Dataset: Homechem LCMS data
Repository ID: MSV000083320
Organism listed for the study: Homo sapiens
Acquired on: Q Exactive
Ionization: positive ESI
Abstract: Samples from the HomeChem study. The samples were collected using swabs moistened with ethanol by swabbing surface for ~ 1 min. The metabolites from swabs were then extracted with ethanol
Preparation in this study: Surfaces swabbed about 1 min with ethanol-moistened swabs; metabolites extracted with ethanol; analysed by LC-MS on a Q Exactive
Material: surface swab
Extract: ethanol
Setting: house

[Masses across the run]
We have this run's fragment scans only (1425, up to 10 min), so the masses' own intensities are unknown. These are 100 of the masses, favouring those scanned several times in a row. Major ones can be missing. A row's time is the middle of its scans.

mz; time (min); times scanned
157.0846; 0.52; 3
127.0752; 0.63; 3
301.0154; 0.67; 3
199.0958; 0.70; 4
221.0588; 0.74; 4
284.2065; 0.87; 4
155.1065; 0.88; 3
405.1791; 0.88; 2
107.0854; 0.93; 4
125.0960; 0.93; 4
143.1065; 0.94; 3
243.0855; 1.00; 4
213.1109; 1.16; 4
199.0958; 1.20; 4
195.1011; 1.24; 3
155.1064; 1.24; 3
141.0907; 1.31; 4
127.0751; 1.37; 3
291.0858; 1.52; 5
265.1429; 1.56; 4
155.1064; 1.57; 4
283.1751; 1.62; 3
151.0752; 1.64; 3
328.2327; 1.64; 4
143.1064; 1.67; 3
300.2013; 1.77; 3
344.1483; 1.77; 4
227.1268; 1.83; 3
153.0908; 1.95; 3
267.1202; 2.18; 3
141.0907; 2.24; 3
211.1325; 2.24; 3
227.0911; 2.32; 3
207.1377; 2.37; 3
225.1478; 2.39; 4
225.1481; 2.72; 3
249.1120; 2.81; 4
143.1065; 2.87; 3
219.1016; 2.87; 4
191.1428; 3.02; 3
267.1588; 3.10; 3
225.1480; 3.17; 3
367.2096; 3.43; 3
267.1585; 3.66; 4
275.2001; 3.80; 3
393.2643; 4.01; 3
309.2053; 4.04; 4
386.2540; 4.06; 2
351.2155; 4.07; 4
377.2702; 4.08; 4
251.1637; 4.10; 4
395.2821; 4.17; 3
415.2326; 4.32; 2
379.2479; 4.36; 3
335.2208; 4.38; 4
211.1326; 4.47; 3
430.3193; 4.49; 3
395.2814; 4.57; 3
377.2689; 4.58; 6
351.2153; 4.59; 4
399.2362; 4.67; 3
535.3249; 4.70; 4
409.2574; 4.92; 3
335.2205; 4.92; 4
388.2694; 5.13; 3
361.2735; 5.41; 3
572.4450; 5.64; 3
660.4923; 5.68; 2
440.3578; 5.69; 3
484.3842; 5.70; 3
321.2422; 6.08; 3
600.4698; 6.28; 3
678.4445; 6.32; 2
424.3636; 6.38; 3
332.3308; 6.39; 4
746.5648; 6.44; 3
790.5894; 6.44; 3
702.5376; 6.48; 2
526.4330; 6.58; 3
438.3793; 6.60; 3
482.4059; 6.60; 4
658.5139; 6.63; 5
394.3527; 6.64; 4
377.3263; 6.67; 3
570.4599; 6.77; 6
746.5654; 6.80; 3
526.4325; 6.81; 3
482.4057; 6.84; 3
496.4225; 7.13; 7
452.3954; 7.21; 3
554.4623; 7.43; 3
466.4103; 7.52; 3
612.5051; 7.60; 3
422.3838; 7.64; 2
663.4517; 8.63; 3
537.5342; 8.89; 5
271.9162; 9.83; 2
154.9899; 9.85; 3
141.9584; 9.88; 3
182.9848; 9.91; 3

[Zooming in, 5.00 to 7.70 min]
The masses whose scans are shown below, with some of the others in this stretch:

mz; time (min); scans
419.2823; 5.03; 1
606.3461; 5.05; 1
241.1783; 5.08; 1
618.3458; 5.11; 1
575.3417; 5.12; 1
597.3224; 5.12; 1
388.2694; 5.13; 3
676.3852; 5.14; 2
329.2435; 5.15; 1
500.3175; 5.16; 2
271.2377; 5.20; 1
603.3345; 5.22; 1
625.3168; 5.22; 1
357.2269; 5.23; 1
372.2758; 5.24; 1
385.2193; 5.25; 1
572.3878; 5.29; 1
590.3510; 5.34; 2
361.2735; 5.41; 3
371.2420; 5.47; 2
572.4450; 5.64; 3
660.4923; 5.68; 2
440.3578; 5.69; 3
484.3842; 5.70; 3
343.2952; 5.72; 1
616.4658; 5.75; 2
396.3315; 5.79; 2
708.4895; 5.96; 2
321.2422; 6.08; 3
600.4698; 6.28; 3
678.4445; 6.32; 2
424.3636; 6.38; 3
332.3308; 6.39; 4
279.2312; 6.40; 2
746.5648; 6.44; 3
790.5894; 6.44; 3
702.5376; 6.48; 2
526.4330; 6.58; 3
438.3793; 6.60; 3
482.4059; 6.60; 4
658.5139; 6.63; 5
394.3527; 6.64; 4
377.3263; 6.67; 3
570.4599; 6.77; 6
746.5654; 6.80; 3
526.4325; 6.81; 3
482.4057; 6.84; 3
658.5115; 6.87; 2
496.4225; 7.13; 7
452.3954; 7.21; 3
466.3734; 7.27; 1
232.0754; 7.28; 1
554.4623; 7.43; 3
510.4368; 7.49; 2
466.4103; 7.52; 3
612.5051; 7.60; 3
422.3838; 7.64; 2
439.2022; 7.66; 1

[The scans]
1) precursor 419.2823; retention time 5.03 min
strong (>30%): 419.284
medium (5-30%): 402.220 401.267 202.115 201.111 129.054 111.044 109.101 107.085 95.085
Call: Small ions: 109.101 C8H13+, 107.085 C8H11+, 95.085 C7H11+. Ranked ion formulas (unconfirmed): C22H43O5S+ 0.15. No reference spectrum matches.

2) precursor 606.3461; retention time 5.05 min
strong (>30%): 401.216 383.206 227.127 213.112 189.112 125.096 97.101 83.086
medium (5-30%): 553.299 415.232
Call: Tentative composition C29H52NO12+.
Peak assignments:
  553.299 = C29H45O10+ (loss of 2 H2O + NH3)
  415.232 = C21H35O8+ (loss of C8H17NO4)
  401.216 = C20H33O8+
  383.206 = C20H31O7+
  227.127 = C12H19O4+
  213.112 = C11H17O4+
  189.112 = C9H17O4+
  125.096 = C8H13O+
  97.101 = C7H13+
  83.086 = C6H11+

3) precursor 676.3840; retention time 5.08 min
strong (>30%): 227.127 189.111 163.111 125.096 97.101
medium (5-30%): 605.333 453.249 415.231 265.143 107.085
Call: Small ions: 163.111 C11H15O+, 125.096 C8H13O+, 107.085 C8H11+, 97.101 C7H13+. Ranked ion formulas (unconfirmed): C40H54NO8+ 0.49. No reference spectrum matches.

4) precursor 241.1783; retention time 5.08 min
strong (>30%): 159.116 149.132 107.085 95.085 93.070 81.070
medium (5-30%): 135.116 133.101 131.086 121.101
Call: Tentatively the lipid FA 12:2;O ethyl ester (C14H24O3, [M+H]+).
Peak assignments:
  159.116 = C12H15+
  149.132 = C11H17+ (loss of C3H8O3)
  135.116 = C10H15+ (loss of C4H10O3)
  131.086 = C10H11+
  121.101 = C9H13+ (loss of C5H12O3)
  107.085 = C8H11+ (loss of C6H14O3)
  95.085 = C7H11+ (loss of C7H14O3)
  93.070 = C7H9+ (loss of C7H16O3)
  81.070 = C6H9+ (loss of C8H16O3)

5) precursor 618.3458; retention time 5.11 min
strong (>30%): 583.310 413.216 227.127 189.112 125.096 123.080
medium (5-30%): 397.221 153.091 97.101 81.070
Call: Precursor loses H2O + NH3 to 583.310. Small ions: 125.096 C8H13O+, 123.080 C8H11O+, 97.101 C7H13+, 81.070 C6H9+. Ranked ion formulas (unconfirmed): C30H52NO12+ 0.18. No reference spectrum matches.

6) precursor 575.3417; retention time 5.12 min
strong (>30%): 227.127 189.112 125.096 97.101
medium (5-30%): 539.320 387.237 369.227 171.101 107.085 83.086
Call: Tentative composition C29H51O11+.
Peak assignments:
  539.320 = C29H47O9+ (loss of 2 H2O)
  387.237 = C20H35O7+ (loss of C9H16O4)
  369.227 = C20H33O6+
  227.127 = C12H19O4+
  189.112 = C9H17O4+
  171.101 = C9H15O3+
  125.096 = C8H13O+
  107.085 = C8H11+
  97.101 = C7H13+
  83.086 = C6H11+

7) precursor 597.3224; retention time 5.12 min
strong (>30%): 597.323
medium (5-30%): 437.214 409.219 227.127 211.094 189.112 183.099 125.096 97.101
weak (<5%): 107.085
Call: Tentative composition C29H50NaO11+.
Peak assignments:
  597.323 = C29H50NaO11+ (precursor)
  437.214 = C21H34NaO8+ (loss of C8H16O3)
  409.219 = C20H34NaO7+ (loss of C9H16O4)
  227.127 = C12H19O4+
  211.094 = C9H16NaO4+
  189.112 = C9H17O4+
  183.099 = C8H16NaO3+
  125.096 = C8H13O+
  107.085 = C8H11+
  97.101 = C7H13+

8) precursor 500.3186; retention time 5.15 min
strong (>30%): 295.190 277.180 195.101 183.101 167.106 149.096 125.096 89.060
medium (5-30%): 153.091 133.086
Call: Ion C26H46NO8+, likely [M+NH4]+ of C26H42O8; structure open. A better scan would help confirm this.
Peak assignments:
  295.190 = C17H27O4+
  277.180 = C17H25O3+
  195.101 = C11H15O3+
  183.101 = C10H15O3+
  167.106 = C10H15O2+
  153.091 = C9H13O2+
  149.096 = C10H13O+
  133.086 = C6H13O3+
  125.096 = C8H13O+
  89.060 = C4H9O2+

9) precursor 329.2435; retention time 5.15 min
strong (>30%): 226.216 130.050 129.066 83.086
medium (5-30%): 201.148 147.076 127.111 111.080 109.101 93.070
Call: Tentatively 5-amino-2-(dodecanoylamino)-5-oxopentanoic acid, CCCCCCCCCCCC(=O)NC(CCC(N)=O)C(=O)O or a related isomer (C17H32N2O4, [M+H]+).
Peak assignments:
  226.216 = C14H28NO+ (loss of C3H5NO3)
  201.148 = C11H21O3+ (loss of C6H12N2O)
  147.076 = C5H11N2O3+ (loss of C12H22O)
  130.050 = C5H8NO3+ (loss of C12H25NO)
  129.066 = C5H9N2O2+
  127.111 = C8H15O+
  111.080 = C7H11O+
  109.101 = C8H13+
  93.070 = C7H9+
  83.086 = C6H11+
Structure candidates for C17H32N2O4 [M+H]+, most likely first:
  43% 5-amino-2-(dodecanoylamino)-5-oxopentanoic acid, CCCCCCCCCCCC(=O)NC(CCC(N)=O)C(=O)O
  18% 5-amino-4-(dodecanoylamino)-5-oxopentanoic acid, CCCCCCCCCCCC(=O)NC(CCC(=O)O)C(N)=O
  39% something else

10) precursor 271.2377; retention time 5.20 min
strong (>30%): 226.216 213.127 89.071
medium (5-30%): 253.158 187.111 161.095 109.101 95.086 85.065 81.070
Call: Tentative composition C15H31N2O2+.
Peak assignments:
  226.216 = C14H28NO+ (loss of CH3NO)
  109.101 = C8H13+ (loss of C7H18N2O2)
  95.086 = C7H11+ (loss of C8H20N2O2)
  89.071 = C3H9N2O+ (loss of C12H22O)
  85.065 = C5H9O+ (loss of C10H22N2O)
  81.070 = C6H9+ (loss of C9H22N2O2)
Structure candidates for C15H30N2O2 [M+H]+, most likely first:
  12% N-(3-amino-3-oxopropyl)dodecanamide, CCCCCCCCCCCC(=O)NCCC(N)=O
  5% N-(1-amino-1-oxopropan-2-yl)dodecanamide, CCCCCCCCCCCC(=O)NC(C)C(N)=O
  83% something else

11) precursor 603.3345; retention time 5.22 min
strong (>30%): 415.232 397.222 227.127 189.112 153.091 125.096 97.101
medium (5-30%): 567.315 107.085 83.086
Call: Tentative composition C30H51O12+.
Peak assignments:
  567.315 = C30H47O10+ (loss of 2 H2O)
  415.232 = C21H35O8+ (loss of C9H16O4)
  397.222 = C21H33O7+
  227.127 = C12H19O4+
  189.112 = C9H17O4+
  153.091 = C9H13O2+
  125.096 = C8H13O+
  107.085 = C8H11+
  97.101 = C7H13+
  83.086 = C6H11+

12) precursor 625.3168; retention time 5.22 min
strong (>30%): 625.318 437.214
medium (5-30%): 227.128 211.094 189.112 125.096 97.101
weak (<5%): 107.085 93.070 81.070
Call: Tentative composition C30H50NaO12+.
Peak assignments:
  625.318 = C30H50NaO12+ (precursor)
  437.214 = C21H34NaO8+ (loss of C9H16O4)
  227.128 = C12H19O4+
  211.094 = C9H16NaO4+
  189.112 = C9H17O4+
  125.096 = C8H13O+
  107.085 = C8H11+
  97.101 = C7H13+
  93.070 = C7H9+
  81.070 = C6H9+

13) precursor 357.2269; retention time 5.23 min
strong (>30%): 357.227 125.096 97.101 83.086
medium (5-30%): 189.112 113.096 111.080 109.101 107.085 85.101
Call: Ion C19H33O6+, likely [M+H]+ of C19H32O6; structure open. A better scan would help confirm this.
Peak assignments:
  357.227 = C19H33O6+ (precursor)
  189.112 = C9H17O4+ (loss of C10H16O2)
  125.096 = C8H13O+
  113.096 = C7H13O+
  111.080 = C7H11O+
  109.101 = C8H13+
  107.085 = C8H11+
  97.101 = C7H13+
  85.101 = C6H13+
  83.086 = C6H11+

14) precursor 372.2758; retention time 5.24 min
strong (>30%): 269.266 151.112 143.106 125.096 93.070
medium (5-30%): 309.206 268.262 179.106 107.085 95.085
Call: Small ions: 151.112 C10H15O+, 143.106 C8H15O2+, 125.096 C8H13O+, 107.085 C8H11+, 95.085 C7H11+, 93.070 C7H9+. No formula scored well. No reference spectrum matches.

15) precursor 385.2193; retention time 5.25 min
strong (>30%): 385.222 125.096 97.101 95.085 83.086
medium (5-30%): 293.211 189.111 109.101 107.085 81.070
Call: Small ions: 125.096 C8H13O+, 109.101 C8H13+, 107.085 C8H11+, 97.101 C7H13+, 95.085 C7H11+, 83.086 C6H11+, 81.070 C6H9+. Ranked ion formulas (unconfirmed): C18H34NaO7+ 0.17. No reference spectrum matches.

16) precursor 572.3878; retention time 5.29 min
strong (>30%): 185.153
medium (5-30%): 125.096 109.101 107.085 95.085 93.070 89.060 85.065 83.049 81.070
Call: Small ions: 125.096 C8H13O+, 109.101 C8H13+, 107.085 C8H11+, 95.085 C7H11+, 93.070 C7H9+, 89.060 C4H9O2+, 85.065 C5H9O+, 83.049 C5H7O+, 81.070 C6H9+. No formula scored well. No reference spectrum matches.

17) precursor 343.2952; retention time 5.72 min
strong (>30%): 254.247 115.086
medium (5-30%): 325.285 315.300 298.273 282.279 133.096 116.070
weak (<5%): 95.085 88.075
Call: Ion formula C19H39N2O3+; adduct and structure open.
Peak assignments:
  325.285 = C19H37N2O2+ (loss of H2O)
  315.300 = C18H39N2O2+ (loss of CO)
  298.273 = C18H36NO2+ (loss of CH3NO)
  282.279 = C18H36NO+ (loss of CH3NO2)
  254.247 = C16H32NO+ (loss of C3H7NO2)
  133.096 = C5H13N2O2+
  116.070 = C5H10NO2+
  115.086 = C5H11N2O+

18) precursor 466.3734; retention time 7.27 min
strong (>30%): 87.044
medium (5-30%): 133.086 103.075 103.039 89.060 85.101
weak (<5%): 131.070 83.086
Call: Ion C24H52NO7+, likely [M+NH4]+ of C24H48O7; structure open.
Peak assignments:
  103.075 = C5H11O2+
  103.039 = C4H7O3+
  87.044 = C4H7O2+
  85.101 = C6H13+

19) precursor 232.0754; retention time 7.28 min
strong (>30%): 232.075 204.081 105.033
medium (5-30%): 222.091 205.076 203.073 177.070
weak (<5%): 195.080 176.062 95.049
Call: Ion formula C16H10NO+; adduct and structure open.
Peak assignments:
  232.075 = C16H10NO+ (precursor)
  204.081 = C15H10N+ (loss of CO)
  203.073 = C15H9N+•
  177.070 = C14H9+ (loss of C2HNO)
  105.033 = C7H5O+ (loss of C9H5N)

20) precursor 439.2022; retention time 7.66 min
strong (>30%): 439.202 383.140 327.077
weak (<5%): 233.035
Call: Ion C26H32O4P+, likely [M+H]+ of C26H31O4P; structure open.
Peak assignments:
  439.202 = C26H32O4P+ (precursor)
  383.140 = C22H24O4P+ (loss of C4H8)
  327.077 = C18H16O4P+ (loss of C8H16)
Structure candidates for C26H31O4P [M+H]+, most likely first:
  16% bis(4-tert-butylphenyl) phenyl phosphate, CC(C)(C)c1ccc(OP(=O)(Oc2ccccc2)Oc2ccc(C(C)(C)C)cc2)cc1
  15% bis(2-tert-butylphenyl) phenyl phosphate, CC(C)(C)c1ccccc1OP(=O)(Oc1ccccc1)Oc1ccccc1C(C)(C)C
  5% (2,4-ditert-butylphenyl) diphenyl phosphate, CC(C)(C)c1ccc(OP(=O)(Oc2ccccc2)Oc2ccccc2)c(C(C)(C)C)c1
  3% bis(3-tert-butylphenyl) phenyl phosphate, CC(C)(C)c1cccc(OP(=O)(Oc2ccccc2)Oc2cccc(C(C)(C)C)c2)c1
  61% something else

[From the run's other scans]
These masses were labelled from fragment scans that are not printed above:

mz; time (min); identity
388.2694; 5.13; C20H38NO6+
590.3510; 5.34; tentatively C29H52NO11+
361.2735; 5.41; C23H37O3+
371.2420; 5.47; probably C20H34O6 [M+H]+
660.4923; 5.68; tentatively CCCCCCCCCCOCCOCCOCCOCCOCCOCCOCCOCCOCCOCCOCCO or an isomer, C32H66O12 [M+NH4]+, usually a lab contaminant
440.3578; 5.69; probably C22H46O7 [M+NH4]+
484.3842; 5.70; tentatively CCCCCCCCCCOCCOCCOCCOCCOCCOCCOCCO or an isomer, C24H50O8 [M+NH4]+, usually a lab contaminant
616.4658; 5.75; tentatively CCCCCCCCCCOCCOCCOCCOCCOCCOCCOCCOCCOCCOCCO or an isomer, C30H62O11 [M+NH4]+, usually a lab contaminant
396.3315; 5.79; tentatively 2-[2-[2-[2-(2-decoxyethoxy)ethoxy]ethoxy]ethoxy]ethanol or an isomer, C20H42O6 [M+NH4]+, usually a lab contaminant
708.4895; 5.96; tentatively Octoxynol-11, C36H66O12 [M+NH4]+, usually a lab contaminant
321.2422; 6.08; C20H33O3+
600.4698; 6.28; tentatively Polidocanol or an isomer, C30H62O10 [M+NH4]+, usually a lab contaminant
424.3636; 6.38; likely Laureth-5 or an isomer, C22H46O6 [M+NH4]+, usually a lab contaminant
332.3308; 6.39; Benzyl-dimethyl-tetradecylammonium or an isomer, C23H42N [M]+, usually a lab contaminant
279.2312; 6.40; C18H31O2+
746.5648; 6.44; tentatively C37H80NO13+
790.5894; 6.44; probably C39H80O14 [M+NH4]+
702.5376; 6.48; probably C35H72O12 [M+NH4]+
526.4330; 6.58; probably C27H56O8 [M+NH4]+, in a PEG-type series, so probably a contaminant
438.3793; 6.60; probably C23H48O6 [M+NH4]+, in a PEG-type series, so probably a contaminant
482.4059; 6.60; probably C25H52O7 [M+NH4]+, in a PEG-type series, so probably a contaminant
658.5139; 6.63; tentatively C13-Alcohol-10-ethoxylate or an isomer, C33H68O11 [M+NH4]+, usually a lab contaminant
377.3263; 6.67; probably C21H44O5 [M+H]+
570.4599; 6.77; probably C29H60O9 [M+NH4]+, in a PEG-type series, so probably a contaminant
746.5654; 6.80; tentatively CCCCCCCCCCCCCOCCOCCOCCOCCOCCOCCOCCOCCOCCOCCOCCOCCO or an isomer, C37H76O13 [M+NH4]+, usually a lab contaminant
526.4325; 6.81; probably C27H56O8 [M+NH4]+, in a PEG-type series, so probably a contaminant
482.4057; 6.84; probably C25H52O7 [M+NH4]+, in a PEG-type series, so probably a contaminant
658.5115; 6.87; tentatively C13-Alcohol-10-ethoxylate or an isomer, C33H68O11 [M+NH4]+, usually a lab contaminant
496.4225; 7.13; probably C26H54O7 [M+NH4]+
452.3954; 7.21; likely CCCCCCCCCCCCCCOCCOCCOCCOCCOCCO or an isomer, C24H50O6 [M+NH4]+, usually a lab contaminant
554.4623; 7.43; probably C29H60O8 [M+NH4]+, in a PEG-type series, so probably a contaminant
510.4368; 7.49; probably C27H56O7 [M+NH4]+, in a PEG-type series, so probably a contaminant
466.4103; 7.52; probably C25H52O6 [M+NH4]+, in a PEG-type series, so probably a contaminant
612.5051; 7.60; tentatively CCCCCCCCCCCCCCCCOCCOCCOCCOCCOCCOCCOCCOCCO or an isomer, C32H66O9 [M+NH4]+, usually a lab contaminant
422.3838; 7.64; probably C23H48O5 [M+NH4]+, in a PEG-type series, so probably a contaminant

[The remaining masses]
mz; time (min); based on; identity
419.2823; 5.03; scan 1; unassigned
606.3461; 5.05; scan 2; tentatively C29H52NO12+
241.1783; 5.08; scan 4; tentatively FA 12:2;O ethyl ester, C14H24O3 [M+H]+
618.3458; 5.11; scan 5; unassigned
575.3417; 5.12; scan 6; tentatively C29H51O11+
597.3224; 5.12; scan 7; tentatively C29H50NaO11+
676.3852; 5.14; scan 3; unassigned
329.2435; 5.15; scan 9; tentatively 5-amino-2-(dodecanoylamino)-5-oxopentanoic acid or an isomer, C17H32N2O4 [M+H]+
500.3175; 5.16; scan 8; probably C26H42O8 [M+NH4]+
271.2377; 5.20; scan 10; tentatively C15H31N2O2+
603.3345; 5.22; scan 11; tentatively C30H51O12+
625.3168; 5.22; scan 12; tentatively C30H50NaO12+
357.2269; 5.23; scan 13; probably C19H32O6 [M+H]+
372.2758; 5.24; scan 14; unassigned
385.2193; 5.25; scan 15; unassigned
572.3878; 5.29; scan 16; unassigned
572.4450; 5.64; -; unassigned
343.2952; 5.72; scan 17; C19H39N2O3+
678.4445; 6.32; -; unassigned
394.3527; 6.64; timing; probably [M+NH4]+ of the molecule that gives 377.3263 (C21H44O5)
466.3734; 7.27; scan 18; probably C24H48O7 [M+NH4]+
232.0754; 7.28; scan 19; C16H10NO+
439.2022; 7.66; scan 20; probably C26H31O4P [M+H]+

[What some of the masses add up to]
- At 6.67 min, 2 masses probably come from one molecule, C21H44O5: 377.3263 [M+H]+ and 394.3527 [M+NH4]+.